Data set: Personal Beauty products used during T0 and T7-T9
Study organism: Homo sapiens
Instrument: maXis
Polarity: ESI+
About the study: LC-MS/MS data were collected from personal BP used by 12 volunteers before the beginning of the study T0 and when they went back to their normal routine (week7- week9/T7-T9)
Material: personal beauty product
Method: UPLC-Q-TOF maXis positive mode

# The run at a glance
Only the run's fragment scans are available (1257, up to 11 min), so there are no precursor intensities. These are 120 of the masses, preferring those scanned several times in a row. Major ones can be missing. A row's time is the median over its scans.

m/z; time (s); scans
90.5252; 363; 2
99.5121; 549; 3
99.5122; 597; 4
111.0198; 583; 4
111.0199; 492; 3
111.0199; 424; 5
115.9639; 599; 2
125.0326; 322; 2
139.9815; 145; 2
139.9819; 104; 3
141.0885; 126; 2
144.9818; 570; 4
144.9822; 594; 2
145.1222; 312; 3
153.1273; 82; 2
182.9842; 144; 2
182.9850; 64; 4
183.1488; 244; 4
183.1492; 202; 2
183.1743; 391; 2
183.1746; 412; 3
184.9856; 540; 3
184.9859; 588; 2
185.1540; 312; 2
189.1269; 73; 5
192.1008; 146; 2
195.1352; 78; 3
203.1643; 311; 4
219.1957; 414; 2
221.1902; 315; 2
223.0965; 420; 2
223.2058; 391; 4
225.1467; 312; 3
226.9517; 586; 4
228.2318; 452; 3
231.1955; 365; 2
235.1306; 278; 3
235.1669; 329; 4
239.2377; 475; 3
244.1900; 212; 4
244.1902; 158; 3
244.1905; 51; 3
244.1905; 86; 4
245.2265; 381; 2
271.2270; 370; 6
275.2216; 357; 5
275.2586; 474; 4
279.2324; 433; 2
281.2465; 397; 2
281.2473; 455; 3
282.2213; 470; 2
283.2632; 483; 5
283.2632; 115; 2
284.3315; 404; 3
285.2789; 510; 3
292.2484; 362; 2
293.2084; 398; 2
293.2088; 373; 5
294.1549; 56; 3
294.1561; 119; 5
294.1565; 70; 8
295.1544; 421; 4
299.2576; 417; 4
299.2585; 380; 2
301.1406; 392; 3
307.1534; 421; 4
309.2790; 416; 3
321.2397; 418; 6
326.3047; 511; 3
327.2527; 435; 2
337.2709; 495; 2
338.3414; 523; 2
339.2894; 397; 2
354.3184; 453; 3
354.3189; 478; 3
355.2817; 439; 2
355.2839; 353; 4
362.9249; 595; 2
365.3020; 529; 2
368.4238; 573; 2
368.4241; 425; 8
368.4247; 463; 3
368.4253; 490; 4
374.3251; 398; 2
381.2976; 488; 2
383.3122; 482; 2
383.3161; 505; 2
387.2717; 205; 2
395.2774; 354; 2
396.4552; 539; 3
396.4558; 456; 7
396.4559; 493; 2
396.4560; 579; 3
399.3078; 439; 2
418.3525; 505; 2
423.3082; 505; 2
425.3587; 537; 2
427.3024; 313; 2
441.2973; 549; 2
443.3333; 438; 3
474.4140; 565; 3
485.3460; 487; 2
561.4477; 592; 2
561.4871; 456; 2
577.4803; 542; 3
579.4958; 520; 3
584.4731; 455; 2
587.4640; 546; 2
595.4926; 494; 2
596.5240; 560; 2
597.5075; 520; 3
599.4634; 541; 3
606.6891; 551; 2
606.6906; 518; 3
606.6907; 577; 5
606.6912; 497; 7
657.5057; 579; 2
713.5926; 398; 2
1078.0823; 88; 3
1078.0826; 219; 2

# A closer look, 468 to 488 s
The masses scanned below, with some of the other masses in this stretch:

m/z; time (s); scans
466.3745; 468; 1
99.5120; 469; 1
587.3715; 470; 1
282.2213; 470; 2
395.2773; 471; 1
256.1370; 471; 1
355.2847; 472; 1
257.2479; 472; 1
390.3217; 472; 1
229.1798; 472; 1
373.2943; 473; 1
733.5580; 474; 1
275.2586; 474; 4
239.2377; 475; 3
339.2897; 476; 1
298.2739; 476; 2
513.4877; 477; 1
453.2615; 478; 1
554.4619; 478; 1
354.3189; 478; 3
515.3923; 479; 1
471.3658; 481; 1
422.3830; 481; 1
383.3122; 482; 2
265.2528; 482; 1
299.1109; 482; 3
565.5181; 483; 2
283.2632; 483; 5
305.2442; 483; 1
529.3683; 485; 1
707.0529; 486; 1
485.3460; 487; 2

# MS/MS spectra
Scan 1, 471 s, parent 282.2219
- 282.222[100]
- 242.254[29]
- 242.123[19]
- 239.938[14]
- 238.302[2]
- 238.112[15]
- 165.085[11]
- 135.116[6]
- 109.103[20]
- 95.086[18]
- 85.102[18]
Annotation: Fragments with one fitting formula: 95.086 C7H11+, 85.102 C6H13+.

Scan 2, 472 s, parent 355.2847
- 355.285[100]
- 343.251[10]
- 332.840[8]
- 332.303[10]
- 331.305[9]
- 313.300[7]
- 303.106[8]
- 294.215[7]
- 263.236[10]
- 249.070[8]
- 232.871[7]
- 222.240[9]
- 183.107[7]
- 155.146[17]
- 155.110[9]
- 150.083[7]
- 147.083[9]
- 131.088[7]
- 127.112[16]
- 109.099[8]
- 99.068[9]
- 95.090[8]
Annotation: Tentative composition C21H39O4+. Possibly formed in the source.

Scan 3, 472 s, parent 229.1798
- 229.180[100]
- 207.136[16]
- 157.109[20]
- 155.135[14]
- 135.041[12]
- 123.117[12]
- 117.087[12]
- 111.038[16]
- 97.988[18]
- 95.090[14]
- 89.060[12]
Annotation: Composition C13H25O3+; not identified further. This scan alone may not settle the call.

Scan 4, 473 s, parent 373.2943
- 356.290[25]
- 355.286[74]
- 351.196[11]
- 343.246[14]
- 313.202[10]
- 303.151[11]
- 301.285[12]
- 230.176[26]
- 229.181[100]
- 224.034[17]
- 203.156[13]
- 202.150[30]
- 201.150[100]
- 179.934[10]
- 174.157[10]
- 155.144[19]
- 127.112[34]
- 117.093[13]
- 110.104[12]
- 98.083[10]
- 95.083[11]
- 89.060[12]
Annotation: Tentative composition C21H41O5+. (p = 0.82).
Annotated peaks:
  127.112: C8H15O+
  155.144: C10H19O+
  201.150: C11H21O3+ loss of C10H20O2
  229.181: C13H25O3+ loss of C8H16O2
  343.246: C19H35O5+ loss of C2H6
  355.286: C21H39O4+ loss of H2O

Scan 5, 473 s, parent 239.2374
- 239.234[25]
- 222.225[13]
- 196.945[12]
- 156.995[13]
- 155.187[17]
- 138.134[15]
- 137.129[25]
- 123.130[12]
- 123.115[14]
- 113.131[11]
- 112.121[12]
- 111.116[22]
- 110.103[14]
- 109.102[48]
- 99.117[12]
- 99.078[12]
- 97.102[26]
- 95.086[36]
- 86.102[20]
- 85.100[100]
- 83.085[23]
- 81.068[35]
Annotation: Tentative composition C16H31O+. (p = 0.82).
Annotated peaks:
  81.068: C6H9+ loss of C10H22O
  83.085: C6H11+ loss of C10H20O
  85.100: C6H13+ loss of C10H18O
  95.086: C7H11+ loss of C9H20O
  97.102: C7H13+ loss of C9H18O
  99.117: C7H15+ loss of C9H16O
  109.102: C8H13+ loss of C8H18O
  111.116: C8H15+ loss of C8H16O
  113.131: C8H17+ loss of C8H14O
Structure candidates for C16H30O [M+H]+, most likely first:
  0.06 Hexadec-8-en-2-one, CCCCCCCC=CCCCCCC(C)=O
  0.06 Hexadec-10-en-2-one, CCCCCC=CCCCCCCCC(C)=O
  0.04 hexadec-7-en-2-one, CCCCCCCCC=CCCCCC(C)=O
  0.84 other

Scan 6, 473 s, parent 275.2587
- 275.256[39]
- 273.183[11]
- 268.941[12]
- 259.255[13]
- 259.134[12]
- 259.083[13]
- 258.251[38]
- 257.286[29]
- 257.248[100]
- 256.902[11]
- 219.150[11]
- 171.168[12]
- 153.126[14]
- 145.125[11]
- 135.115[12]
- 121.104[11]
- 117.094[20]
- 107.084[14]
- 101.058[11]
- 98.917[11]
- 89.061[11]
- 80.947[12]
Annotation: Tentative composition C16H35O3+. Another ion of the same compound would help confirm this. Some main peaks are unassigned, so the spectrum may be mixed.

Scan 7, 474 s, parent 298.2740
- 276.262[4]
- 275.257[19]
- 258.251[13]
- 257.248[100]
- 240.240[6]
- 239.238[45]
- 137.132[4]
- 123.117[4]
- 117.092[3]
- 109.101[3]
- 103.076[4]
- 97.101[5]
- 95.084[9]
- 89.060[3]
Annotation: Composition C18H36NO2+; not identified further. (p = 0.95).
Annotated peaks:
  95.084: C7H11+
  97.101: C7H13+
  123.117: C9H15+ loss of C9H21NO2
  137.132: C10H17+ loss of C8H19NO2
  239.238: C16H31O+ loss of C2H5NO
  257.248: C16H33O2+ loss of C2H3N

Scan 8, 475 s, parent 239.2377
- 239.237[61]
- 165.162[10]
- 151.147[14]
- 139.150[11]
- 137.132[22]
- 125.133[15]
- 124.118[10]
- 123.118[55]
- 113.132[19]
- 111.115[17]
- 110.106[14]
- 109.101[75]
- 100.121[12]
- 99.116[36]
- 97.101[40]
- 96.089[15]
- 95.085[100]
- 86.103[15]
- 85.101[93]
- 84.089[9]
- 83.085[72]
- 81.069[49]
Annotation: Composition C16H31O+; not identified further. (p = 1.00). Likely class: Fatty Acyls.
Annotated peaks:
  81.069: C6H9+ loss of C10H22O
  83.085: C6H11+ loss of C10H20O
  85.101: C6H13+ loss of C10H18O
  95.085: C7H11+ loss of C9H20O
  97.101: C7H13+ loss of C9H18O
  99.116: C7H15+ loss of C9H16O
  109.101: C8H13+ loss of C8H18O
  111.115: C8H15+ loss of C8H16O
  113.132: C8H17+ loss of C8H14O
  123.118: C9H15+ loss of C7H16O
  125.133: C9H17+ loss of C7H14O
  137.132: C10H17+ loss of C6H14O
  151.147: C11H19+ loss of C5H12O
  165.162: C12H21+ loss of C4H10O
  239.237: C16H31O+ (precursor)

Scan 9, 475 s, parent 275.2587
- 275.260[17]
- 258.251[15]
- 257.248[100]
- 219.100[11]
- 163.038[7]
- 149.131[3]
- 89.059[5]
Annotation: Tentative composition C16H35O3+. Possibly formed in the source. (p = 0.80).
Annotated peaks:
  257.248: C16H33O2+ loss of H2O
  275.260: C16H35O3+ (precursor)

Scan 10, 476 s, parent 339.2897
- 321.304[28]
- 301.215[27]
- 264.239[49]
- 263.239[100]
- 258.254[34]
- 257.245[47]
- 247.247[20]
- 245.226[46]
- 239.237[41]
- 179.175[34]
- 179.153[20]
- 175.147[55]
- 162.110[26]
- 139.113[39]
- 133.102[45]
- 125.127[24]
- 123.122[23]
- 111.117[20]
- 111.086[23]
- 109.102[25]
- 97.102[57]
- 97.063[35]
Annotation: Tentative composition C21H39O3+. Some main peaks are unassigned, so the spectrum may be mixed.

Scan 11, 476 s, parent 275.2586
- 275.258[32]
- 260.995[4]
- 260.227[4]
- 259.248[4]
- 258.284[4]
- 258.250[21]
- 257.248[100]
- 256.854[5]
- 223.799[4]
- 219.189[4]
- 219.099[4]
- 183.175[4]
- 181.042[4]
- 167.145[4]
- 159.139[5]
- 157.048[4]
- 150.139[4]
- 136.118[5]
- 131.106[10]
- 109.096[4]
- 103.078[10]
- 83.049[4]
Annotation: Tentative composition C16H35O3+. (p = 0.54).
Annotated peaks:
  83.049: C5H7O+
  131.106: C7H15O2+ loss of C9H20O
  257.248: C16H33O2+ loss of H2O
  275.258: C16H35O3+ (precursor)

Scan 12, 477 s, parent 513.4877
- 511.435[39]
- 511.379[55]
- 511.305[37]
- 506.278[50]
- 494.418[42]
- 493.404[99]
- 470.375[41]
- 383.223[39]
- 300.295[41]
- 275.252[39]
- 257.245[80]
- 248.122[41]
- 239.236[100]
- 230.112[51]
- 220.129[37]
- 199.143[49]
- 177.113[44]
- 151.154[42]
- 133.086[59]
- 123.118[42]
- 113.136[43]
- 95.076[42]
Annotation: Tentative composition C32H65O4+. Some main peaks are unassigned, so the spectrum may be mixed.

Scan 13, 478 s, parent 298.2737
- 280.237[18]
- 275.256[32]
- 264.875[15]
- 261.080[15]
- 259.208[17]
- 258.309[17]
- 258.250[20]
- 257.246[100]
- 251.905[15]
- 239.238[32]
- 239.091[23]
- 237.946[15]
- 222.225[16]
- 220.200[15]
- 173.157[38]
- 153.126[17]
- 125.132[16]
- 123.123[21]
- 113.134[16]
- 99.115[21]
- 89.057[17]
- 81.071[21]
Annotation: Tentative composition C18H36NO2+. Some main peaks are unassigned, so the spectrum may be mixed.

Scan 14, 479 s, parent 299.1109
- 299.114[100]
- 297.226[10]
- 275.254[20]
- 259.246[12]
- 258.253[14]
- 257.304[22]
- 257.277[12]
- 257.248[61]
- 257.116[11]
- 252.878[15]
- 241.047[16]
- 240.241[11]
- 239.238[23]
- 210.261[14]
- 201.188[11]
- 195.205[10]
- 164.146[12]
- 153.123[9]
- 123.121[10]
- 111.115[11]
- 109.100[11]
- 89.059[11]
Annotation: Fragments with one fitting formula: 111.115 C8H15+, 89.059 C4H9O2+.

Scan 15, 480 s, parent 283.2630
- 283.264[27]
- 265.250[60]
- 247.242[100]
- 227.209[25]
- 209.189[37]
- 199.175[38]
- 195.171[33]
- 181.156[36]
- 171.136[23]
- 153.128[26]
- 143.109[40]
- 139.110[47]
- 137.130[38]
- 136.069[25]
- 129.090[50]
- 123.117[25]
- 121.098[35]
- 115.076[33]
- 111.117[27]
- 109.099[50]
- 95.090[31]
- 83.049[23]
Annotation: Composition C18H35O2+; not identified further. Some main peaks are unassigned, so the spectrum may be mixed.

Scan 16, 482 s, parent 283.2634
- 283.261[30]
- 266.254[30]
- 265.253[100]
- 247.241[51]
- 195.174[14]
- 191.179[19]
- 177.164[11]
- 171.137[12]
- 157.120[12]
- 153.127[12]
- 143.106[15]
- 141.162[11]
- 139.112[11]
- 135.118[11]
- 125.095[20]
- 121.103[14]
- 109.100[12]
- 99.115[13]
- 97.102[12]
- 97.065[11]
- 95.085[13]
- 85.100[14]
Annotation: C18H35O2+; most likely C18H34O2 as [M+H]+. No structure assigned. (p = 0.82). Likely class: Fatty Acyls.
Annotated peaks:
  85.100: C6H13+ loss of C12H22O2
  95.085: C7H11+ loss of C11H24O2
  97.065: C6H9O+ loss of C12H26O
  97.102: C7H13+ loss of C11H22O2
  109.100: C8H13+ loss of C10H22O2
  125.095: C8H13O+ loss of C10H22O
  139.112: C9H15O+ loss of C9H20O
  141.162: C10H21+ loss of C8H14O2
  143.106: C8H15O2+ loss of C10H20
  153.127: C10H17O+ loss of C8H18O
  171.137: C10H19O2+ loss of C8H16
  195.174: C13H23O+ loss of C5H12O
  247.241: C18H31+ loss of 2 H2O
  265.253: C18H33O+ loss of H2O
  283.261: C18H35O2+ (precursor)

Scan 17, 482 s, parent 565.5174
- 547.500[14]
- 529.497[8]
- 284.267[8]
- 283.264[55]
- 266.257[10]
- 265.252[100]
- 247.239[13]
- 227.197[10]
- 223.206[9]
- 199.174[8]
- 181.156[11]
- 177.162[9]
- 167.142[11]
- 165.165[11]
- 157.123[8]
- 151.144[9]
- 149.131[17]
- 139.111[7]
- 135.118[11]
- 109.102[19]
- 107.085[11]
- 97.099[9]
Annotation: Elutes with scan 16, and the two masses fit one molecule, C18H34O2, as [M+H]+ there and [2M+H]+ here. That would make the ion C36H69O4+.
Annotated peaks:
  107.085: C8H11+
  109.102: C8H13+
  135.118: C10H15+
  139.111: C9H15O+
  149.131: C11H17+
  157.123: C9H17O2+
  165.165: C12H21+
  167.142: C11H19O+
  177.162: C13H21+
  223.206: C15H27O+
  265.252: C18H33O+
  283.264: C18H35O2+
  529.497: C36H65O2+ loss of 2 H2O

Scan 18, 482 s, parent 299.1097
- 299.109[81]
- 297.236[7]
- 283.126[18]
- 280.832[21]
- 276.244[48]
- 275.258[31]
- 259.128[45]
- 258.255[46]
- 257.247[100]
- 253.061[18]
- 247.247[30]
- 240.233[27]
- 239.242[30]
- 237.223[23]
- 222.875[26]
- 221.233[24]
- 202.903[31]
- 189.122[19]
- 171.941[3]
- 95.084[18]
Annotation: Tentative composition C12H20NaO7+. Another ion of the same compound would help confirm this. Some main peaks are unassigned, so the spectrum may be mixed.

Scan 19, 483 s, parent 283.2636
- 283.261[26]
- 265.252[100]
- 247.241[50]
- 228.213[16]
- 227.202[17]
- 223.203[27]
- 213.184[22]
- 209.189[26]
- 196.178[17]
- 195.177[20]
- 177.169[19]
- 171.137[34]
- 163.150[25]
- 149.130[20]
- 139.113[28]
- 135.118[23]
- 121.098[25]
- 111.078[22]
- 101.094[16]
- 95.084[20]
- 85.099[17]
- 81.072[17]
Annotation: Composition C18H35O2+; not identified further. Some main peaks are unassigned, so the spectrum may be mixed.

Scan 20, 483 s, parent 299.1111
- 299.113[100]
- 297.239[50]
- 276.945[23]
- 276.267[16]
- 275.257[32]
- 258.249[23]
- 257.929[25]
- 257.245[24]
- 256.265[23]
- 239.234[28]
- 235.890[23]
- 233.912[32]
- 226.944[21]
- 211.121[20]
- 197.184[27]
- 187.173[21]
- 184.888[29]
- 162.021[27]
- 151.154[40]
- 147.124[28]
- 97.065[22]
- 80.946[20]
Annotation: Tentative composition C12H20NaO7+. Another ion of the same compound would help confirm this. Some main peaks are unassigned, so the spectrum may be mixed.

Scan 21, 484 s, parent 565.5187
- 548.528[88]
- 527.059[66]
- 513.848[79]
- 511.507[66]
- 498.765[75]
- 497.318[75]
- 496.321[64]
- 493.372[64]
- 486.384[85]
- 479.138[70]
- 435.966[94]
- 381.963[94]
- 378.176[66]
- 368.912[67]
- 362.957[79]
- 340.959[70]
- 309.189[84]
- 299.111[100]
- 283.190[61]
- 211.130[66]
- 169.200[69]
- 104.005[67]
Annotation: Appears at about the same time as scan 16, and together they fit one molecule, C18H34O2, as [M+H]+ there and [2M+H]+ here. That would make the ion C36H69O4+.

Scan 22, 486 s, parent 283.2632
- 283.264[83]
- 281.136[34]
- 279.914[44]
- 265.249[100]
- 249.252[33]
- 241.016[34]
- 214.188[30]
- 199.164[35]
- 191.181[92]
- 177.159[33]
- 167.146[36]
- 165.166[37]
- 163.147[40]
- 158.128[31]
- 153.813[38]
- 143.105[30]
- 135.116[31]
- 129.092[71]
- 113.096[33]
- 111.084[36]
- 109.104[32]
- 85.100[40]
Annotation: Composition C18H35O2+; not identified further. Some main peaks are unassigned, so the spectrum may be mixed.

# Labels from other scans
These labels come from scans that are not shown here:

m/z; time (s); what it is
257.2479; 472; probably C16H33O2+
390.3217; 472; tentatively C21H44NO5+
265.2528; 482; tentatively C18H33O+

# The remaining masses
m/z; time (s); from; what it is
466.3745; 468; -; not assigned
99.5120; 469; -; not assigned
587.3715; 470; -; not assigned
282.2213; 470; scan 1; not assigned
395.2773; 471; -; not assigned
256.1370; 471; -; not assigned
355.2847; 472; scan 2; tentatively C21H39O4+
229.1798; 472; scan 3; probably C13H25O3+
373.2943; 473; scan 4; tentatively C21H41O5+
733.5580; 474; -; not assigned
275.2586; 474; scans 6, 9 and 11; tentatively C16H35O3+ (the spectrum may be mixed)
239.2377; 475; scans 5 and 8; tentatively C16H31O+
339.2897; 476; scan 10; tentatively C21H39O3+ (the spectrum may be mixed)
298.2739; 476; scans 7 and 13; C18H36NO2+
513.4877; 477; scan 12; tentatively C32H65O4+ (the spectrum may be mixed)
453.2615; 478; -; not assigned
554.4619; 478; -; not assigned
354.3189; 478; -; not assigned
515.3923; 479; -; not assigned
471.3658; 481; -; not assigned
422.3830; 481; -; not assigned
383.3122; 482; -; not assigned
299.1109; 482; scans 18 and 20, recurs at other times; tentatively C12H20NaO7+ (the spectrum may be mixed) (perhaps background, or a peak's tail)
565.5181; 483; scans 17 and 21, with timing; probably [2M+H]+ of the molecule that gives 283.2632 (C18H34O2)
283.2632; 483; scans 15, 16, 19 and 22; probably C18H34O2 [M+H]+
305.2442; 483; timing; probably [M+Na]+ of the molecule that gives 283.2632 (C18H34O2)
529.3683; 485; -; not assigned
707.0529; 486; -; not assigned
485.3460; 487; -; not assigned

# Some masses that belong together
- At 483 s, 3 masses probably come from one molecule, C18H34O2: 283.2632 [M+H]+, 305.2442 [M+Na]+ and 565.5181 [2M+H]+.